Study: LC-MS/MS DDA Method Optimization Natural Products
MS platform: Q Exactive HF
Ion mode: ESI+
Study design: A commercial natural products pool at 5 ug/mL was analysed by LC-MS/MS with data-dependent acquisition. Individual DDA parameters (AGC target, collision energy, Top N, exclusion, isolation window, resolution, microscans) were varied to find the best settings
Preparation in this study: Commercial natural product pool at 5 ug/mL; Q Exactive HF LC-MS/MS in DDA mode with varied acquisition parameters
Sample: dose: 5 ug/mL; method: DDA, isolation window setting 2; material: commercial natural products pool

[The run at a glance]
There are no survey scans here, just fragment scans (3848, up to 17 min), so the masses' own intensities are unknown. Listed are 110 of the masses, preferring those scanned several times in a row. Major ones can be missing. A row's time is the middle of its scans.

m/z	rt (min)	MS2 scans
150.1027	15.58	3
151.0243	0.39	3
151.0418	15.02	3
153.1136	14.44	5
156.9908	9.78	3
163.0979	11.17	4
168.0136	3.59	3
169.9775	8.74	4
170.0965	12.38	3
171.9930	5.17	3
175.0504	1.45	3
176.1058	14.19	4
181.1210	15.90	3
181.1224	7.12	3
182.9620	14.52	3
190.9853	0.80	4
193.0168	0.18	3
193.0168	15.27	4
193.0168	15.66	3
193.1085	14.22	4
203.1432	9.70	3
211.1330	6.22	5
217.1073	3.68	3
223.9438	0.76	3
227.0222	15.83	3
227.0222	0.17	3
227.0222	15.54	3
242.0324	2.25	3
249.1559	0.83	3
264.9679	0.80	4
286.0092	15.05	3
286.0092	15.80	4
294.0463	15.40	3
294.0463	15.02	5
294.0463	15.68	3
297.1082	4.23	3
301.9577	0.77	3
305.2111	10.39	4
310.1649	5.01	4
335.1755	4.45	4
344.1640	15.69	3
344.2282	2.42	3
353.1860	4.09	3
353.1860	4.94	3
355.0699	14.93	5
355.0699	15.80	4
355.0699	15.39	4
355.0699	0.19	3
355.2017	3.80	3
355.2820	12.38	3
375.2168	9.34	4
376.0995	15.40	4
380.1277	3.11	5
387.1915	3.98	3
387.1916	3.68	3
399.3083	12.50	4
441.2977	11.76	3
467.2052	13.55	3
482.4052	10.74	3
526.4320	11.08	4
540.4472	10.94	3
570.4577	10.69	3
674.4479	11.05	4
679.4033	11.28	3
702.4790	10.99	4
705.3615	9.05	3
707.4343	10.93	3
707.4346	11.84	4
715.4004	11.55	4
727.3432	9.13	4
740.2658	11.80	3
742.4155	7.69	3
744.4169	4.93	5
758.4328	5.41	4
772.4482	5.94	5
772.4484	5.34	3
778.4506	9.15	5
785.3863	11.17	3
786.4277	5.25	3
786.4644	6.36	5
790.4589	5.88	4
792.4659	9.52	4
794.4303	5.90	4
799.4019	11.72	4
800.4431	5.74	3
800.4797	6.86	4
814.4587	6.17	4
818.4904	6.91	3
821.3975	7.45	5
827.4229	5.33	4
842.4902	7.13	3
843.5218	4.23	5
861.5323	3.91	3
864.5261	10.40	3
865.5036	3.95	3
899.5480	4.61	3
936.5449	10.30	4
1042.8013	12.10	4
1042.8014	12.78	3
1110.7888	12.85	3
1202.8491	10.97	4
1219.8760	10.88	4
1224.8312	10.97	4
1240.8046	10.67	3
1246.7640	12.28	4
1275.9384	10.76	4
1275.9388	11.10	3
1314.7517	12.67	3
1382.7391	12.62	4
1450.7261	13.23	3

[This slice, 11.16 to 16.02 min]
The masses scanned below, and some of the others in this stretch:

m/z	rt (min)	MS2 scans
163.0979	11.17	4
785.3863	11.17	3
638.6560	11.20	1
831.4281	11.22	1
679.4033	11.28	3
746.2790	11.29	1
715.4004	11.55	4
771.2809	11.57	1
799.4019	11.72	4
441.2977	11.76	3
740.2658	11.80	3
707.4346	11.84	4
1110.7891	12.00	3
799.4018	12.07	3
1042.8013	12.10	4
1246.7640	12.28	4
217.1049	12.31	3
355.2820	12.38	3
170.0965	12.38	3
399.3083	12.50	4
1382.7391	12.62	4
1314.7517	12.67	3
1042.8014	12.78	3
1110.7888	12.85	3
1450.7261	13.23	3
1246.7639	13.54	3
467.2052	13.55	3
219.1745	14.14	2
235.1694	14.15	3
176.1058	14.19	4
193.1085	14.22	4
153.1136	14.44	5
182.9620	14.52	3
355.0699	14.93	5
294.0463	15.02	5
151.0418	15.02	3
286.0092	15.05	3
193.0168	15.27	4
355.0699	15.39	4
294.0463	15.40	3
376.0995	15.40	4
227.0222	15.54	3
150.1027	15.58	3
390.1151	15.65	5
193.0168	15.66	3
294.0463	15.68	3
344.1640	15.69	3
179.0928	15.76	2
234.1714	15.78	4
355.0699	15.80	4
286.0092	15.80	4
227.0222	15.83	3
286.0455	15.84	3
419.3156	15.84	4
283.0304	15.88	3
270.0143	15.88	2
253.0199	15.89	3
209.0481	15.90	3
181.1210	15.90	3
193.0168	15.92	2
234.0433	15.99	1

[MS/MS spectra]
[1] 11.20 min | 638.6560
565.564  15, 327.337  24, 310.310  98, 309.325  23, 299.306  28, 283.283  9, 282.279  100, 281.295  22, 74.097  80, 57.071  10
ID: Small ions: 74.097 C4H12N+.

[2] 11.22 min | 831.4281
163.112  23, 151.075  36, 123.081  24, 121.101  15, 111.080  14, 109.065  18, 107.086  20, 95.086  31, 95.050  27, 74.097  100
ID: Small ions: 163.112 C11H15O+, 123.081 C8H11O+, 121.101 C9H13+, 111.080 C7H11O+, 109.065 C7H9O+, 107.086 C8H11+, 95.050 C6H7O+.

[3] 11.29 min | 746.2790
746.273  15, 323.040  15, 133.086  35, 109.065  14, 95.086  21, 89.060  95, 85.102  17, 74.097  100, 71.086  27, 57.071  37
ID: Small ions: 133.086 C6H13O3+, 109.065 C7H9O+, 95.086 C7H11+, 85.102 C6H13+.

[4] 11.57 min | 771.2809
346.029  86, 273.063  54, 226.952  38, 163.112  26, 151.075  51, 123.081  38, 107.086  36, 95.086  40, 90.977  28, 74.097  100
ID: Small ions: 163.112 C11H15O+, 123.081 C8H11O+, 107.086 C8H11+, 95.086 C7H11+.

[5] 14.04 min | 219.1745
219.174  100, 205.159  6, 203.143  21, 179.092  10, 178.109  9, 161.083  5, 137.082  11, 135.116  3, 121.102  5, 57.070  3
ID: The ion is C15H23O+.

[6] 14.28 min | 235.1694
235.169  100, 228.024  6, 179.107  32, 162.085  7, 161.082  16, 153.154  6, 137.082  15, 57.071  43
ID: [M+H]+ of C15H22O2; a weak lead is 3,5-Ditert-butyl-4-hydroxybenzaldehyde, CC(C)(C)c1cc(C=O)cc(C(C)(C)C)c1O or something close to it. (p = 0.66).
Candidates for C15H22O2 [M+H]+, with the chance of each: 3,5-Ditert-butyl-4-hydroxybenzaldehyde, CC(C)(C)c1cc(C=O)cc(C(C)(C)C)c1O, p=0.49 | 3,5-Di-tert-butylsalicylaldehyde, CC(C)(C)c1cc(C=O)c(O)c(C(C)(C)C)c1, p=0.05 | something else, p=0.46
Peaks: m/z 57.071 C4H9+ | m/z 179.107 C11H15O2+ (C4H8 lost) | m/z 235.169 C15H23O2+ (precursor)

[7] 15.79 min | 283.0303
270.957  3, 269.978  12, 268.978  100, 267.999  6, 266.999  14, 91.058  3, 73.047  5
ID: Reads as inorganic or metal-containing ion. (p = 0.80)

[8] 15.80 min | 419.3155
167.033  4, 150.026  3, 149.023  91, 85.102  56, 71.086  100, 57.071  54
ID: C26H43O4+; most likely C26H42O4 as [M+H]+. No structure assigned. (p = 0.99).
Peaks: m/z 57.071 C4H9+ | m/z 71.086 C5H11+ | m/z 85.102 C6H13+ | m/z 149.023 C8H5O3+

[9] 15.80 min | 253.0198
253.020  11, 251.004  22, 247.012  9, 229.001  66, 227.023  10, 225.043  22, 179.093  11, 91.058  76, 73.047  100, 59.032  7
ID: Probably not a sample metabolite as such: iron adduct ion, FeC7H17O4S+. (p = 0.92)

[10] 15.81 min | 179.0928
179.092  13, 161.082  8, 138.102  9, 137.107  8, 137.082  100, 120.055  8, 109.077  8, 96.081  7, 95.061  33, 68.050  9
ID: C8H11N4O+; most likely C8H10N4O as [M+H]+. No structure assigned. (p = 0.89).
Peaks: m/z 68.050 C4H6N+ | m/z 95.061 C5H7N2+ (C3H4N2O lost) | m/z 96.081 C6H10N+ (C2HN3O lost) | m/z 109.077 C6H9N2+ (C2H2N2O lost) | m/z 120.055 C6H6N3+ (C2H5NO lost) | m/z 137.082 C6H9N4+ (C2H2O lost) | m/z 161.082 C8H9N4+ (H2O lost) | m/z 179.092 C8H11N4O+ (precursor)

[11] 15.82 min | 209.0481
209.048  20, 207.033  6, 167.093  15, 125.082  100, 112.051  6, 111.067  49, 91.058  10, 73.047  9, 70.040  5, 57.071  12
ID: Reads as metal adduct ion. This scan alone may not settle the call. (p = 0.95)

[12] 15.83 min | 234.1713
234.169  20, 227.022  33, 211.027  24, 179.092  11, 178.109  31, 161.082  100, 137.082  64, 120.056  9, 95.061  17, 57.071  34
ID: C12H20N5+; most likely C12H19N5 as [M+H]+. No structure assigned. (p = 0.75).
Peaks: m/z 57.071 C4H9+ | m/z 95.061 C5H7N2+ | m/z 120.056 C6H6N3+ | m/z 137.082 C6H9N4+ (C6H11N lost) | m/z 161.082 C8H9N4+ (C4H11N lost) | m/z 178.109 C8H12N5+ (C4H8 lost)

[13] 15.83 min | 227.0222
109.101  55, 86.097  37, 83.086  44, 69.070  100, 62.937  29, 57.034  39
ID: Reads as siloxane background ion. This scan alone may not settle the call. (p = 0.93)

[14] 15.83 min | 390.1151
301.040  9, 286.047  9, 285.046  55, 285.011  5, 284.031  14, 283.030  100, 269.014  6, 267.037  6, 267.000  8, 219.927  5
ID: Candidate ion formulas, none certain: C15H24N3O5S2+, score 0.12.

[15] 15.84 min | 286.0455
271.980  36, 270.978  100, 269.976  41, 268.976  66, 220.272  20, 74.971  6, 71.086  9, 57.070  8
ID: Reads as inorganic or metal-containing ion. (p = 0.80)

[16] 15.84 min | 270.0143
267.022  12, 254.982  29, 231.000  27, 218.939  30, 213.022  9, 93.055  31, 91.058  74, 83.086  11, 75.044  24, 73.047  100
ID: Reads as siloxane background ion. This scan alone may not settle the call. (p = 0.93)

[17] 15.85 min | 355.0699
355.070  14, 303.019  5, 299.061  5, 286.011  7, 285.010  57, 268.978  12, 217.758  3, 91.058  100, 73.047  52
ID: Reads as siloxane background ion. (p = 0.95)

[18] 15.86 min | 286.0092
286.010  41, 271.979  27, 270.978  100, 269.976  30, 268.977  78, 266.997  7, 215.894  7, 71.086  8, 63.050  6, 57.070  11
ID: Reads as inorganic or metal-containing ion. (p = 0.80)

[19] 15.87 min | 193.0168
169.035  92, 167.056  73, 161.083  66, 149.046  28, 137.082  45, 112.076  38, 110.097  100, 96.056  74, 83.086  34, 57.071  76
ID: Probably not a sample metabolite as such: magnesium adduct ion, MgC8H9O2S+. This scan alone may not settle the call. (p = 0.92)

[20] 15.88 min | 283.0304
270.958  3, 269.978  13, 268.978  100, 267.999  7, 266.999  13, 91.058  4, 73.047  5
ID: Reads as inorganic or metal-containing ion. (p = 0.80)

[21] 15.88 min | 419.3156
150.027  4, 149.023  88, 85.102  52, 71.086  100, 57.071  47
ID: C26H43O4+; most likely C26H42O4 as [M+H]+. No structure assigned. (p = 0.98).
Peaks: m/z 57.071 C4H9+ | m/z 71.086 C5H11+ | m/z 85.102 C6H13+ | m/z 149.023 C8H5O3+

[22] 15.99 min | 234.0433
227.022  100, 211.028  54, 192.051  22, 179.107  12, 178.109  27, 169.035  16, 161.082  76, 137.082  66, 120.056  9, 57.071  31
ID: Small ions: 120.056 C6H6N3+.

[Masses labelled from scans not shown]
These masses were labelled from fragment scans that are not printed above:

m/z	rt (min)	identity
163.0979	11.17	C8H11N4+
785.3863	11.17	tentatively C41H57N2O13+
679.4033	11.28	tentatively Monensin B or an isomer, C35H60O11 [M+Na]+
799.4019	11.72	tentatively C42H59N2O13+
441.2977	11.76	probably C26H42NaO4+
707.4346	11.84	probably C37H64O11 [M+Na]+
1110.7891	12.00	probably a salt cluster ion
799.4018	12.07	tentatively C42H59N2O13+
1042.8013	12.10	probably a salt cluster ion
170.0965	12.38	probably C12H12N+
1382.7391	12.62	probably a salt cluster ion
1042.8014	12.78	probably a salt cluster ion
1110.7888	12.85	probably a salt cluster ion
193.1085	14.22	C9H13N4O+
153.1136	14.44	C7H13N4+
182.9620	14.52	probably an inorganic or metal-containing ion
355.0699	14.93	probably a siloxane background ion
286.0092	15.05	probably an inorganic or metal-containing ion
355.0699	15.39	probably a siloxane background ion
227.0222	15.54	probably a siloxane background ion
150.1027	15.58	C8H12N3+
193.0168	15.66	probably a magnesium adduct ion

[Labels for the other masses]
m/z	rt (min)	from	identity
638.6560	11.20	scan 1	not assigned
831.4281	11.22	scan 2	not assigned
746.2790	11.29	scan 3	not assigned
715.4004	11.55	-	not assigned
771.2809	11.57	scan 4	not assigned
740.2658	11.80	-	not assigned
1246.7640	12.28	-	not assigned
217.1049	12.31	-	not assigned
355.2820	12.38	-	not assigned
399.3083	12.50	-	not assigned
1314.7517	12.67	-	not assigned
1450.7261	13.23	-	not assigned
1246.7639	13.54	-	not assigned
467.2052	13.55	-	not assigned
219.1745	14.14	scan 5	probably C15H23O+
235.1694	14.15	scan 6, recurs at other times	tentatively 3,5-Ditert-butyl-4-hydroxybenzaldehyde or an isomer, C15H22O2 [M+H]+, usually a lab contaminant (perhaps background, or a peak's tail)
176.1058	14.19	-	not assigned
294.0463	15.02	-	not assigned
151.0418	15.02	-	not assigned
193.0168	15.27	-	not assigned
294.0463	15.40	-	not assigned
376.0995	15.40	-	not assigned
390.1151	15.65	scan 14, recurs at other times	not assigned (perhaps background, or a peak's tail)
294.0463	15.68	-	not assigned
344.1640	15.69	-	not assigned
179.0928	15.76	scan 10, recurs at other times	probably C8H10N4O [M+H]+ (perhaps background, or a peak's tail)
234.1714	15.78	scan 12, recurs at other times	probably C12H19N5 [M+H]+ (perhaps background, or a peak's tail)
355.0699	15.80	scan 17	probably a siloxane background ion
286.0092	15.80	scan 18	probably an inorganic or metal-containing ion
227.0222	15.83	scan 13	probably a siloxane background ion
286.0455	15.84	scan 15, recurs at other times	probably an inorganic or metal-containing ion (perhaps background, or a peak's tail)
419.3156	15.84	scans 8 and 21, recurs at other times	probably C26H42O4 [M+H]+ (perhaps background, or a peak's tail)
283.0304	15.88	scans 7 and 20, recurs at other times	probably an inorganic or metal-containing ion (perhaps background, or a peak's tail)
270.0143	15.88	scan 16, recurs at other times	probably a siloxane background ion (perhaps background, or a peak's tail)
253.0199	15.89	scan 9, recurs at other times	probably an iron adduct ion (perhaps background, or a peak's tail)
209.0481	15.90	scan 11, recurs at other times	probably a metal adduct ion (perhaps background, or a peak's tail)
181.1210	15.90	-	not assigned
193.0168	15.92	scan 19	probably a magnesium adduct ion
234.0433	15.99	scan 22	not assigned